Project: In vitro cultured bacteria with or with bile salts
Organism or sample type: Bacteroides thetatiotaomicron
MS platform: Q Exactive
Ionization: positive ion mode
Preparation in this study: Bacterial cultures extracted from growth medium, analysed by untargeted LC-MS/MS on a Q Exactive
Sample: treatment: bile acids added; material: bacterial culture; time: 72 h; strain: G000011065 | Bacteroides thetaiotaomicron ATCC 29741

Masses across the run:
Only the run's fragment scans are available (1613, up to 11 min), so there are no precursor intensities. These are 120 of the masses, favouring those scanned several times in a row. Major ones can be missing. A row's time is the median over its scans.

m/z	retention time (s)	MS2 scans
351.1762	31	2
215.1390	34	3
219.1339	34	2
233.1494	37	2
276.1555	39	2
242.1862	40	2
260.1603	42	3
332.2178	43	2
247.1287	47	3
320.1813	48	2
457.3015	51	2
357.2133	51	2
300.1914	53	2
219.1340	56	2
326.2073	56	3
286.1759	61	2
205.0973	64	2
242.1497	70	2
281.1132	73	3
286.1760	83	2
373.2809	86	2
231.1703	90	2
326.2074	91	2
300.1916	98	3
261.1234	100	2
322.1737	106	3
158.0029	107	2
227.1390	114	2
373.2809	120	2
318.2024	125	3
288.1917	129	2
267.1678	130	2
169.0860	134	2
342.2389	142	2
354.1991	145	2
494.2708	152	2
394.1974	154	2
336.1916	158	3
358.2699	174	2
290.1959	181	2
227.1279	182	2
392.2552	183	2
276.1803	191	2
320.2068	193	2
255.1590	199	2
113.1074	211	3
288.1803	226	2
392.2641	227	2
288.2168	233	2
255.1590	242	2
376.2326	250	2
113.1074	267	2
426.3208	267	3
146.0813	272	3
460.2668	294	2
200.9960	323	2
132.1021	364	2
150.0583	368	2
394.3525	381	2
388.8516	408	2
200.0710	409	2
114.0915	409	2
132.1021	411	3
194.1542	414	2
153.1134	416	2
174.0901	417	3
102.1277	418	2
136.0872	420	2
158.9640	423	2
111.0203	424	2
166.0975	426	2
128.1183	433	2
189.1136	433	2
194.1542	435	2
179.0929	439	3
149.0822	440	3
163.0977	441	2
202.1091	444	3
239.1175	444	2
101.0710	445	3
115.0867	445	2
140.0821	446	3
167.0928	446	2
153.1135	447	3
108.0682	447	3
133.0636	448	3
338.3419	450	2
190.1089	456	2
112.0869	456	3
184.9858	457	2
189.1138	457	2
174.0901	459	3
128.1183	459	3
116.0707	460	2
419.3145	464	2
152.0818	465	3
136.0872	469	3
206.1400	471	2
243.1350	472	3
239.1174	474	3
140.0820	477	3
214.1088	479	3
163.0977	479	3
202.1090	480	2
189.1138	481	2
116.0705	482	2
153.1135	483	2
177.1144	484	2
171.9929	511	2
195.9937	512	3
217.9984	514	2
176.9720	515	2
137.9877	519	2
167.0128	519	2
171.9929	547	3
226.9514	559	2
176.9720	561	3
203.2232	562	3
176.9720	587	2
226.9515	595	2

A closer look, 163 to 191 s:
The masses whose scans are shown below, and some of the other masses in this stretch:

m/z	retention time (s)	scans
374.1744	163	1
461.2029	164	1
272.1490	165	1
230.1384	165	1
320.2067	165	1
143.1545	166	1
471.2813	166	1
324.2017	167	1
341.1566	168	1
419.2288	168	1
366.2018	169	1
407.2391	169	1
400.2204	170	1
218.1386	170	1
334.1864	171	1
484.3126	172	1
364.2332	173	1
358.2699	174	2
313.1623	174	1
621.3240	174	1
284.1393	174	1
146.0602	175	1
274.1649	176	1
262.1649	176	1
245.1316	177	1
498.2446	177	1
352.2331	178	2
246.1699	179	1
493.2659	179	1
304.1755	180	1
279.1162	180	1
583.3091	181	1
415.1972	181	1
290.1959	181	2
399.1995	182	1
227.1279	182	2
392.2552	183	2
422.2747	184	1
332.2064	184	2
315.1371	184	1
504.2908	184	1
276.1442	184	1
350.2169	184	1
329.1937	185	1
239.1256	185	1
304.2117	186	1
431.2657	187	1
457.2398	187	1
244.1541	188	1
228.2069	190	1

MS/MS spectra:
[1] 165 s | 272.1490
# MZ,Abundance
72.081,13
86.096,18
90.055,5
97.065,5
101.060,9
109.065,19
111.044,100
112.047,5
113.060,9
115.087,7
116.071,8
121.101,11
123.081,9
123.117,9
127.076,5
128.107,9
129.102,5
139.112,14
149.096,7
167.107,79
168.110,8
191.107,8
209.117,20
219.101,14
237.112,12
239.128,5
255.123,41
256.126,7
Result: Composition C13H22NO5+; not identified further.
Peak assignments:
255.123 C13H19O5+ loss of NH3
237.112 C13H17O4+ loss of H2O + NH3
219.101 C13H15O3+ loss of 2 H2O + NH3
209.117 C12H17O3+ loss of CH5NO2
191.107 C12H15O2+
167.107 C10H15O2+ loss of C3H7NO3
149.096 C10H13O+ loss of C3H9NO4
139.112 C9H15O+ loss of C4H7NO4
127.076 C7H11O2+ loss of C6H11NO3
123.117 C9H15+ loss of C4H7NO5
123.081 C8H11O+ loss of C5H11NO4
121.101 C9H13+ loss of C4H9NO5
113.060 C6H9O2+ loss of C7H13NO3
111.044 C6H7O2+ loss of C7H15NO3
109.065 C7H9O+ loss of C6H13NO4
101.060 C5H9O2+ loss of C8H13NO3
97.065 C6H9O+ loss of C7H13NO4

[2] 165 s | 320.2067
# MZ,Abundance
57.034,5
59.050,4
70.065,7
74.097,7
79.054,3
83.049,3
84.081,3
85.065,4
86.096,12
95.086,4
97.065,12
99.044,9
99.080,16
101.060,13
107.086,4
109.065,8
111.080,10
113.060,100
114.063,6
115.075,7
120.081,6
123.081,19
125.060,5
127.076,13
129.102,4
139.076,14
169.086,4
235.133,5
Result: Ion C15H30NO6+, likely [M+NH4]+ of C15H26O6; structure open.
Candidates for C15H26O6 [M+NH4]+, with the chance of each:
CC1(C)OCC(C2OC(C)(C)OC2C2COC(C)(C)O2)O1 (0.11)
not listed (0.89)
Peak assignments:
235.133 C14H19O3+
139.076 C8H11O2+
127.076 C7H11O2+ loss of C8H19NO4
125.060 C7H9O2+
123.081 C8H11O+
115.075 C6H11O2+
113.060 C6H9O2+
111.080 C7H11O+
109.065 C7H9O+
107.086 C8H11+
101.060 C5H9O2+
99.080 C6H11O+
99.044 C5H7O2+
97.065 C6H9O+
95.086 C7H11+
57.034 C3H5O+

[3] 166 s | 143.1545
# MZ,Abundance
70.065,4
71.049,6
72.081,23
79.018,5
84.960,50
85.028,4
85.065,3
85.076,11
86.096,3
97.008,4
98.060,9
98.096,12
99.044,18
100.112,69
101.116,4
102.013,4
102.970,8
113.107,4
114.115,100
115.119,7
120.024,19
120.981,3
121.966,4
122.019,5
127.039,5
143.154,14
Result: Ion C8H19N2+, likely [M+H]+ of C8H18N2; structure open.
Peak assignments:
143.154 precursor
100.112 C6H14N+ loss of C2H5N
98.096 C6H12N+ loss of C2H7N
85.076 C4H9N2+ loss of C4H10
72.081 C4H10N+ loss of C4H9N

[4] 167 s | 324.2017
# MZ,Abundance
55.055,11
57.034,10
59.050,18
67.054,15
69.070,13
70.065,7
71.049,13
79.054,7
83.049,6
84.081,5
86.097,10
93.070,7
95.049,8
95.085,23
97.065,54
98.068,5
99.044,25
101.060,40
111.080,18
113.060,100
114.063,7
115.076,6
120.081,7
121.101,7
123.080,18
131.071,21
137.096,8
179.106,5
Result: Ion C14H30NO7+, likely [M+NH4]+ of C14H26O7; structure open.
Peak assignments:
179.106 C11H15O2+
137.096 C9H13O+
131.071 C6H11O3+ loss of C8H19NO4
123.080 C8H11O+
121.101 C9H13+
115.076 C6H11O2+
113.060 C6H9O2+
111.080 C7H11O+
101.060 C5H9O2+
99.044 C5H7O2+
97.065 C6H9O+
95.085 C7H11+
95.049 C6H7O+
93.070 C7H9+
83.049 C5H7O+
79.054 C6H7+
71.049 C4H7O+
69.070 C5H9+
67.054 C5H7+
59.050 C3H7O+
57.034 C3H5O+
55.055 C4H7+

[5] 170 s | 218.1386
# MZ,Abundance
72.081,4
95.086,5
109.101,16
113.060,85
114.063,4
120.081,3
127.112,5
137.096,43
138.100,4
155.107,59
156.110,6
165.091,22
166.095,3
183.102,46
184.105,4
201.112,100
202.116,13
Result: Ion C10H20NO4+, likely [M+NH4]+ of C10H16O4; structure open.
Peak assignments:
201.112 C10H17O4+ loss of NH3
183.102 C10H15O3+ loss of H2O + NH3
165.091 C10H13O2+ loss of 2 H2O + NH3
155.107 C9H15O2+ loss of CH5NO2
137.096 C9H13O+
127.112 C8H15O+ loss of C2H5NO3
113.060 C6H9O2+ loss of C4H11NO2
109.101 C8H13+ loss of C2H7NO4
95.086 C7H11+ loss of C3H9NO4

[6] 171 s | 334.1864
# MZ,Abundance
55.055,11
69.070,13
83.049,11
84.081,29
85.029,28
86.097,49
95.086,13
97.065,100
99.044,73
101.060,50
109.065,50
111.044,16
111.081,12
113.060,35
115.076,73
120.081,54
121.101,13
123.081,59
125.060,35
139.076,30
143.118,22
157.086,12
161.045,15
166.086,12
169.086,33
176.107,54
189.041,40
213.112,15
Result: Composition C15H28NO7+; not identified further.
Peak assignments:
213.112 C11H17O4+ loss of C4H11NO3
176.107 C11H14NO+
169.086 C9H13O3+ loss of C6H15NO4
166.086 C9H12NO2+
161.045 C6H9O5+ loss of C9H19NO2
157.086 C8H13O3+ loss of C7H15NO4
139.076 C8H11O2+ loss of C7H17NO5
125.060 C7H9O2+
123.081 C8H11O+
121.101 C9H13+
115.076 C6H11O2+
113.060 C6H9O2+
111.081 C7H11O+
111.044 C6H7O2+
109.065 C7H9O+
101.060 C5H9O2+
99.044 C5H7O2+
97.065 C6H9O+
95.086 C7H11+
85.029 C4H5O2+
83.049 C5H7O+
69.070 C5H9+
55.055 C4H7+

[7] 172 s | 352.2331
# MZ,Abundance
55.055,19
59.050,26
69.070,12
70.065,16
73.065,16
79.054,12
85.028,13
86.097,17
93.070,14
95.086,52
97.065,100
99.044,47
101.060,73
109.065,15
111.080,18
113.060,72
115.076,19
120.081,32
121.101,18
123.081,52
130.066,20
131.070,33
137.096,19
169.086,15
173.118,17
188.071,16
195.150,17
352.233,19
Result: Composition C16H34NO7+; not identified further. Class: Organooxygen compounds.
Peak assignments:
352.233 precursor
173.118 C9H17O3+ loss of C7H17NO4
169.086 C9H13O3+
137.096 C9H13O+
131.070 C6H11O3+
123.081 C8H11O+
121.101 C9H13+
115.076 C6H11O2+
113.060 C6H9O2+
111.080 C7H11O+
109.065 C7H9O+
101.060 C5H9O2+
99.044 C5H7O2+
97.065 C6H9O+
95.086 C7H11+
93.070 C7H9+
85.028 C4H5O2+
79.054 C6H7+
73.065 C4H9O+
69.070 C5H9+
59.050 C3H7O+
55.055 C4H7+

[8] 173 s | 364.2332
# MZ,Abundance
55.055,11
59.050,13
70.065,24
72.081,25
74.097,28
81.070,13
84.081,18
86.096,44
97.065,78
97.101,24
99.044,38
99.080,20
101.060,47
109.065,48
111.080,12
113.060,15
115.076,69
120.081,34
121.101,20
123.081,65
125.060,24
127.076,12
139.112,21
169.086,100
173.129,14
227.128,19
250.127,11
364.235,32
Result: Composition C17H34NO7+; not identified further.
Peak assignments:
364.235 precursor
169.086 C9H13O3+
139.112 C9H15O+
127.076 C7H11O2+
125.060 C7H9O2+
123.081 C8H11O+
121.101 C9H13+
115.076 C6H11O2+
113.060 C6H9O2+
111.080 C7H11O+
109.065 C7H9O+
101.060 C5H9O2+
99.080 C6H11O+
99.044 C5H7O2+
97.101 C7H13+
97.065 C6H9O+
81.070 C6H9+
59.050 C3H7O+
55.055 C4H7+

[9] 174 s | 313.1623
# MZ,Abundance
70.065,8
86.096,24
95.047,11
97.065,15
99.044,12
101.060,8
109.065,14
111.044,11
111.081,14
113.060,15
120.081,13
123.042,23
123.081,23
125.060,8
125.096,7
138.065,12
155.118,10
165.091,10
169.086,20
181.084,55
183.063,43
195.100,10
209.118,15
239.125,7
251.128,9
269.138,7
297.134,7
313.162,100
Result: Small ions: 155.118 C8H15N2O+, 125.096 C8H13O+, 123.081 C8H11O+, 120.081 C8H10N+, 113.060 C6H9O2+, 111.081 C7H11O+, 111.044 C6H7O2+, 109.065 C7H9O+, 101.060 C5H9O2+, 99.044 C5H7O2+, 97.065 C6H9O+, 86.096 C5H12N+, 70.065 C4H8N+. Often a marker: 120.081 (phenylalanine immonium), 86.096 (leucine or isoleucine immonium); isomers are possible.

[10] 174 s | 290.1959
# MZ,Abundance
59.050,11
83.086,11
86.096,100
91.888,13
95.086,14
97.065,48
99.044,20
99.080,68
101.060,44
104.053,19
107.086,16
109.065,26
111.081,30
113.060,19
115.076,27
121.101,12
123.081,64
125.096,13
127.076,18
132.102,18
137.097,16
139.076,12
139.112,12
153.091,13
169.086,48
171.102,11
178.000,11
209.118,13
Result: Ion formula probably C14H28NO5+.
Peak assignments:
209.118 C12H17O3+
171.102 C9H15O3+ loss of C5H13NO2
153.091 C9H13O2+
139.112 C9H15O+ loss of C5H13NO4
139.076 C8H11O2+
137.097 C9H13O+
132.102 C6H14NO2+ loss of C8H14O3
127.076 C7H11O2+ loss of C7H17NO3
125.096 C8H13O+ loss of C6H15NO4
123.081 C8H11O+
121.101 C9H13+
115.076 C6H11O2+ loss of C8H17NO3
113.060 C6H9O2+ loss of C8H19NO3
111.081 C7H11O+ loss of C7H17NO4
109.065 C7H9O+
107.086 C8H11+
101.060 C5H9O2+ loss of C9H19NO3
99.080 C6H11O+ loss of C8H17NO4
99.044 C5H7O2+ loss of C9H21NO3
97.065 C6H9O+ loss of C8H19NO4
95.086 C7H11+ loss of C7H17NO5
86.096 C5H12N+
83.086 C6H11+
59.050 C3H7O+

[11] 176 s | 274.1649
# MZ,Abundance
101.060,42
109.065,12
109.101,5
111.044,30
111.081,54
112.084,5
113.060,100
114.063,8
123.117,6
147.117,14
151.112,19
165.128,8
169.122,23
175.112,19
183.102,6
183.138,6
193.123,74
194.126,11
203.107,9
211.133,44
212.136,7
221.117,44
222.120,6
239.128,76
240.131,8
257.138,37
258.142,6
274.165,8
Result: Composition C13H24NO5+; not identified further.
Peak assignments:
274.165 precursor
257.138 C13H21O5+ loss of NH3
239.128 C13H19O4+ loss of H2O + NH3
221.117 C13H17O3+ loss of 2 H2O + NH3
211.133 C12H19O3+ loss of CH5NO2
203.107 C13H15O2+
193.123 C12H17O2+
183.138 C11H19O2+ loss of C2H5NO3
183.102 C10H15O3+ loss of C3H9NO2
175.112 C12H15O+
169.122 C10H17O2+ loss of C3H7NO3
165.128 C11H17O+ loss of C2H7NO4
151.112 C10H15O+ loss of C3H9NO4
147.117 C11H15+
123.117 C9H15+ loss of C4H9NO5
113.060 C6H9O2+ loss of C7H15NO3
111.081 C7H11O+ loss of C6H13NO4
111.044 C6H7O2+ loss of C7H17NO3
109.101 C8H13+ loss of C5H11NO5
109.065 C7H9O+ loss of C6H15NO4
101.060 C5H9O2+ loss of C8H15NO3

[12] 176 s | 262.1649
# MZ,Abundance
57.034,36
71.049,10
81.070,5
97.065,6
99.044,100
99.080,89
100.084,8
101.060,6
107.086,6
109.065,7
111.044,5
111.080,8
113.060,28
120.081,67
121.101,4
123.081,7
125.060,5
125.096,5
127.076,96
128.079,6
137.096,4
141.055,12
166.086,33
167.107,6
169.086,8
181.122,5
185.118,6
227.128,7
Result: Composition C12H24NO5+; not identified further.
Peak assignments:
227.128 C12H19O4+ loss of H2O + NH3
185.118 C10H17O3+ loss of C2H7NO2
181.122 C11H17O2+
169.086 C9H13O3+
167.107 C10H15O2+
166.086 C9H12NO2+
141.055 C7H9O3+
127.076 C7H11O2+ loss of C5H13NO3
125.096 C8H13O+ loss of C4H11NO4
125.060 C7H9O2+
123.081 C8H11O+
121.101 C9H13+
113.060 C6H9O2+ loss of C6H15NO3
111.080 C7H11O+ loss of C5H13NO4
111.044 C6H7O2+
109.065 C7H9O+
107.086 C8H11+
101.060 C5H9O2+ loss of C7H15NO3
99.080 C6H11O+ loss of C6H13NO4
99.044 C5H7O2+ loss of C7H17NO3
97.065 C6H9O+ loss of C6H15NO4
81.070 C6H9+ loss of C6H15NO5
71.049 C4H7O+ loss of C8H17NO4
57.034 C3H5O+

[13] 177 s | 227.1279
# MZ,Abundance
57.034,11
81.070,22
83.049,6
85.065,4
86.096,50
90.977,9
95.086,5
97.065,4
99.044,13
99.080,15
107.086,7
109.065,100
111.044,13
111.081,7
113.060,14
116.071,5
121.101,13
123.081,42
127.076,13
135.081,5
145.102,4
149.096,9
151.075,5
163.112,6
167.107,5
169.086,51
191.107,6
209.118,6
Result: Mass differences fit C6H10O4 to 81.070. Small ions: 163.112 C11H15O+, 149.096 C10H13O+, 135.081 C9H11O+, 127.076 C7H11O2+, 123.081 C8H11O+, 121.101 C9H13+, 113.060 C6H9O2+, 111.081 C7H11O+, 111.044 C6H7O2+, 109.065 C7H9O+, 107.086 C8H11+, 99.080 C6H11O+, 99.044 C5H7O2+, 95.086 C7H11+, 86.096 C5H12N+, 83.049 C5H7O+, 81.070 C6H9+, 57.034 C3H5O+. Often a marker: 86.096 (leucine or isoleucine immonium); isomers are possible.

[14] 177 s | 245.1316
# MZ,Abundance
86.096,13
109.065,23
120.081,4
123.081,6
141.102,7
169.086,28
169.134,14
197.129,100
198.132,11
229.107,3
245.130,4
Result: Ion C11H21N2O2S+, likely [M+H]+ of C11H20N2O2S; structure open. Class: Carboximidic acids and derivatives.
Candidates for C11H20N2O2S [M+H]+, with the chance of each:
cyclo(L-leucyl-methionyl), CSCCC1NC(=O)C(CC(C)C)NC1=O (0.10)
3-butan-2-yl-6-(2-methylsulfanylethyl)piperazine-2,5-dione, CCC(C)C1NC(=O)C(CCSC)NC1=O (in silico) (0.04)
not listed (0.86)
Peak assignments:
245.130 precursor
197.129 C10H17N2O2+ loss of CH4S
169.134 C9H17N2O+ loss of C2H4OS
141.102 C7H13N2O+ loss of C4H8OS
123.081 C8H11O+ loss of C3H10N2OS
109.065 C7H9O+ loss of C4H12N2OS
86.096 C5H12N+ loss of C6H9NO2S

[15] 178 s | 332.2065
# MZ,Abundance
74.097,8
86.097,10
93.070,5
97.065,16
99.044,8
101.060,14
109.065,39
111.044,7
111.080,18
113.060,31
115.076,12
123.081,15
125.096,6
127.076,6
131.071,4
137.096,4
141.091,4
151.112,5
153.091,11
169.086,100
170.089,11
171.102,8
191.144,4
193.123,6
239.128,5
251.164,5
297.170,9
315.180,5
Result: Composition C16H30NO6+; not identified further.
Peak assignments:
315.180 C16H27O6+ loss of NH3
297.170 C16H25O5+ loss of H2O + NH3
251.164 C15H23O3+
239.128 C13H19O4+
191.144 C13H19O+
171.102 C9H15O3+ loss of C7H15NO3
169.086 C9H13O3+ loss of C7H17NO3
153.091 C9H13O2+ loss of C7H17NO4
151.112 C10H15O+ loss of C6H15NO5
141.091 C8H13O2+ loss of C8H17NO4
137.096 C9H13O+ loss of C7H17NO5
131.071 C6H11O3+
127.076 C7H11O2+
125.096 C8H13O+
123.081 C8H11O+
115.076 C6H11O2+
113.060 C6H9O2+
111.080 C7H11O+
111.044 C6H7O2+
109.065 C7H9O+
101.060 C5H9O2+
99.044 C5H7O2+
97.065 C6H9O+
93.070 C7H9+

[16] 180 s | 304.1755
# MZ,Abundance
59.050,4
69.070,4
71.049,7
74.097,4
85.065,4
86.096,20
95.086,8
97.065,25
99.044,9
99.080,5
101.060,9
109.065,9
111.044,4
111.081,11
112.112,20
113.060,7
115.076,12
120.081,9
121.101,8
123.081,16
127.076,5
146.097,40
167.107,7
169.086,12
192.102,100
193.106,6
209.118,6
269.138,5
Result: Ion formula probably C14H26NO6+.
Peak assignments:
269.138 C14H21O5+ loss of H2O + NH3
209.118 C12H17O3+
192.102 C11H14NO2+
169.086 C9H13O3+ loss of C5H13NO3
167.107 C10H15O2+ loss of C4H11NO4
146.097 C10H12N+
127.076 C7H11O2+ loss of C7H15NO4
123.081 C8H11O+ loss of C6H15NO5
121.101 C9H13+ loss of C5H13NO6
120.081 C8H10N+
115.076 C6H11O2+ loss of C8H15NO4
113.060 C6H9O2+ loss of C8H17NO4
112.112 C7H14N+ loss of C7H12O6
111.081 C7H11O+ loss of C7H15NO5
111.044 C6H7O2+ loss of C8H19NO4
109.065 C7H9O+ loss of C7H17NO5
101.060 C5H9O2+
99.080 C6H11O+
99.044 C5H7O2+
97.065 C6H9O+
95.086 C7H11+
86.096 C5H12N+
85.065 C5H9O+
74.097 C4H12N+
71.049 C4H7O+
69.070 C5H9+
59.050 C3H7O+

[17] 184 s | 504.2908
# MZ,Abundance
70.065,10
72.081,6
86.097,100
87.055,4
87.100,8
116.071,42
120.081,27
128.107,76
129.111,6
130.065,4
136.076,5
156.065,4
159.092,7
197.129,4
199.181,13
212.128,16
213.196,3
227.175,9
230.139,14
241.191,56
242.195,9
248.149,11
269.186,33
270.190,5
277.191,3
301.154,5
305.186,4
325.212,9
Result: Ion C23H42N3O9+, likely [M+H]+ of C23H41N3O9; structure open.
Peak assignments:
325.212 C17H29N2O4+ loss of C6H13NO5
269.186 C14H25N2O3+
248.149 C11H22NO5+
241.191 C13H25N2O2+
230.139 C11H20NO4+
227.175 C12H23N2O2+
212.128 C11H18NO3+
199.181 C11H23N2O+
159.092 C10H11N2+
136.076 C8H10NO+
128.107 C7H14NO+
120.081 C8H10N+
116.071 C5H10NO2+
87.055 C3H7N2O+
86.097 C5H12N+
72.081 C4H10N+
70.065 C4H8N+

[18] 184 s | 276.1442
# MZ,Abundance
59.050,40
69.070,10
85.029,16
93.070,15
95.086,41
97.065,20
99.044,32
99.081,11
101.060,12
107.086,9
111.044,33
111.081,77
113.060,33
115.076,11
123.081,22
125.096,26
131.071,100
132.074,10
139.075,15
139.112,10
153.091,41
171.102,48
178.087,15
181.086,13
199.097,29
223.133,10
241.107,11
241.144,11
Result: Composition C12H22NO6+; not identified further.
Peak assignments:
241.107 C12H17O5+ loss of H2O + NH3
199.097 C10H15O4+ loss of C2H7NO2
181.086 C10H13O3+
178.087 C10H12NO2+
171.102 C9H15O3+ loss of C3H7NO3
153.091 C9H13O2+ loss of C3H9NO4
139.112 C9H15O+ loss of C3H7NO5
139.075 C8H11O2+ loss of C4H11NO4
131.071 C6H11O3+ loss of C6H11NO3
125.096 C8H13O+ loss of C4H9NO5
123.081 C8H11O+ loss of C4H11NO5
115.076 C6H11O2+ loss of C6H11NO4
113.060 C6H9O2+ loss of C6H13NO4
111.081 C7H11O+ loss of C5H11NO5
111.044 C6H7O2+ loss of C6H15NO4
107.086 C8H11+ loss of C4H11NO6
101.060 C5H9O2+ loss of C7H13NO4
99.081 C6H11O+ loss of C6H11NO5
99.044 C5H7O2+ loss of C7H15NO4
97.065 C6H9O+ loss of C6H13NO5
95.086 C7H11+ loss of C5H11NO6
93.070 C7H9+ loss of C5H13NO6
85.029 C4H5O2+ loss of C8H17NO4
69.070 C5H9+
59.050 C3H7O+

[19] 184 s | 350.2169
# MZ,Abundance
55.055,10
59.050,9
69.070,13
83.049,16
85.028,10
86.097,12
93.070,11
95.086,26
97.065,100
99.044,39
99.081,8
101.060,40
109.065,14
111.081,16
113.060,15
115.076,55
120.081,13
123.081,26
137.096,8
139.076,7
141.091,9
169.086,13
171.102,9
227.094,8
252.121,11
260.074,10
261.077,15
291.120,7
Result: Ion C16H32NO7+, likely [M+NH4]+ of C16H28O7; structure open.
Peak assignments:
171.102 C9H15O3+ loss of C7H17NO4
169.086 C9H13O3+
141.091 C8H13O2+
139.076 C8H11O2+
137.096 C9H13O+
123.081 C8H11O+
115.076 C6H11O2+
113.060 C6H9O2+
111.081 C7H11O+
109.065 C7H9O+
101.060 C5H9O2+
99.081 C6H11O+
99.044 C5H7O2+
97.065 C6H9O+
95.086 C7H11+
93.070 C7H9+
85.028 C4H5O2+
83.049 C5H7O+
69.070 C5H9+
59.050 C3H7O+
55.055 C4H7+

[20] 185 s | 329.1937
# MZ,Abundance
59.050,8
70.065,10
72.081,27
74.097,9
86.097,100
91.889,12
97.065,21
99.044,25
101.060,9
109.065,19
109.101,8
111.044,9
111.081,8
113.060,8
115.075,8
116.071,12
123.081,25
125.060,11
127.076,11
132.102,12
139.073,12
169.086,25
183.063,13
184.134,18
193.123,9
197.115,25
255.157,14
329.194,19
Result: Small ions: 132.102 C6H14NO2+, 127.076 C7H11O2+, 125.060 C7H9O2+, 123.081 C8H11O+, 116.071 C5H10NO2+, 115.075 C6H11O2+, 113.060 C6H9O2+, 111.081 C7H11O+, 111.044 C6H7O2+, 109.101 C8H13+, 109.065 C7H9O+, 101.060 C5H9O2+, 99.044 C5H7O2+, 97.065 C6H9O+, 86.097 C5H12N+, 74.097 C4H12N+, 72.081 C4H10N+, 70.065 C4H8N+, 59.050 C3H7O+. Often a marker: 86.097 (leucine or isoleucine immonium); isomers are possible.

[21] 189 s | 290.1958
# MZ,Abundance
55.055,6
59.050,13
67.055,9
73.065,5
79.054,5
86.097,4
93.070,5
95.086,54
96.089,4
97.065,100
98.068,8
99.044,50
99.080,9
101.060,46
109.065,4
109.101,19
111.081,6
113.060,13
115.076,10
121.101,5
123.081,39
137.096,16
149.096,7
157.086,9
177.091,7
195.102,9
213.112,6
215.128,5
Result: Ion C14H28NO5+, likely [M+NH4]+ of C14H24O5; structure open.
Peak assignments:
215.128 C11H19O4+ loss of C3H9NO
213.112 C11H17O4+
195.102 C11H15O3+
177.091 C11H13O2+
157.086 C8H13O3+ loss of C6H15NO2
149.096 C10H13O+
137.096 C9H13O+
123.081 C8H11O+
121.101 C9H13+
115.076 C6H11O2+ loss of C8H17NO3
113.060 C6H9O2+ loss of C8H19NO3
111.081 C7H11O+ loss of C7H17NO4
109.101 C8H13+ loss of C6H15NO5
109.065 C7H9O+
101.060 C5H9O2+ loss of C9H19NO3
99.080 C6H11O+ loss of C8H17NO4
99.044 C5H7O2+ loss of C9H21NO3
97.065 C6H9O+ loss of C8H19NO4
95.086 C7H11+ loss of C7H17NO5
93.070 C7H9+
79.054 C6H7+
73.065 C4H9O+
67.055 C5H7+
59.050 C3H7O+
55.055 C4H7+

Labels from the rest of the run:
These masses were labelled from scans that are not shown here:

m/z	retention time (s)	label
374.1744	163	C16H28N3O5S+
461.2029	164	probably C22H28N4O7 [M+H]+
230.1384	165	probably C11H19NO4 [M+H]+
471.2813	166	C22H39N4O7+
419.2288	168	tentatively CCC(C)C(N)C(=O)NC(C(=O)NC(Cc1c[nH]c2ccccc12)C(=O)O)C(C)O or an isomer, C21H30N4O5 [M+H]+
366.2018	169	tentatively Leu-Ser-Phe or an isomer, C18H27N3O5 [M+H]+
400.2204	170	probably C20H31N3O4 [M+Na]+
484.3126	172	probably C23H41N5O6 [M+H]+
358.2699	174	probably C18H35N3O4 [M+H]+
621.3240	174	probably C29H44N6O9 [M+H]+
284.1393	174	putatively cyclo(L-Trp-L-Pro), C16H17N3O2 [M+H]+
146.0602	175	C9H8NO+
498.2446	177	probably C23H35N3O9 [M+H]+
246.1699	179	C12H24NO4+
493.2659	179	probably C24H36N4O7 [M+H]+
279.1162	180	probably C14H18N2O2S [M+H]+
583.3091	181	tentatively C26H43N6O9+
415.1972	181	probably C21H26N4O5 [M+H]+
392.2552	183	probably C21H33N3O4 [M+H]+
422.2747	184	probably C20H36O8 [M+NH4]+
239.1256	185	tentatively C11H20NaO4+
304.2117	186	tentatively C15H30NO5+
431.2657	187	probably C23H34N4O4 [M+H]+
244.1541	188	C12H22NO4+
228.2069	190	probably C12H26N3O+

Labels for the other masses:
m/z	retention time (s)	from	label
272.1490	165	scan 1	C13H22NO5+
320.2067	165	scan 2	probably C15H26O6 [M+NH4]+, in a PEG-type series, so probably a contaminant
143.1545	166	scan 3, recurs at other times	probably C8H18N2 [M+H]+ (perhaps background, or a peak's tail)
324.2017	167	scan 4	probably C14H26O7 [M+NH4]+
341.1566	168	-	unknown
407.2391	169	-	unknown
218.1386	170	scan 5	probably C10H16O4 [M+NH4]+
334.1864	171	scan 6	C15H28NO7+
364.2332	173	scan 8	C17H34NO7+, in a PEG-type series, so probably a contaminant
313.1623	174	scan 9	unknown
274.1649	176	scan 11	C13H24NO5+
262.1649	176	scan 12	C12H24NO5+
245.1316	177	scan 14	probably C11H20N2O2S [M+H]+
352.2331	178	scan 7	C16H34NO7+
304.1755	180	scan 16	tentatively C14H26NO6+
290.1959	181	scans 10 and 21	probably C14H24O5 [M+NH4]+
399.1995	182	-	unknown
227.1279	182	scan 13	unknown
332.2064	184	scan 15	C16H30NO6+
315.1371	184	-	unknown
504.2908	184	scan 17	probably C23H41N3O9 [M+H]+
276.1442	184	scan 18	C12H22NO6+
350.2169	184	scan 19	probably C16H28O7 [M+NH4]+
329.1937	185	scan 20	unknown
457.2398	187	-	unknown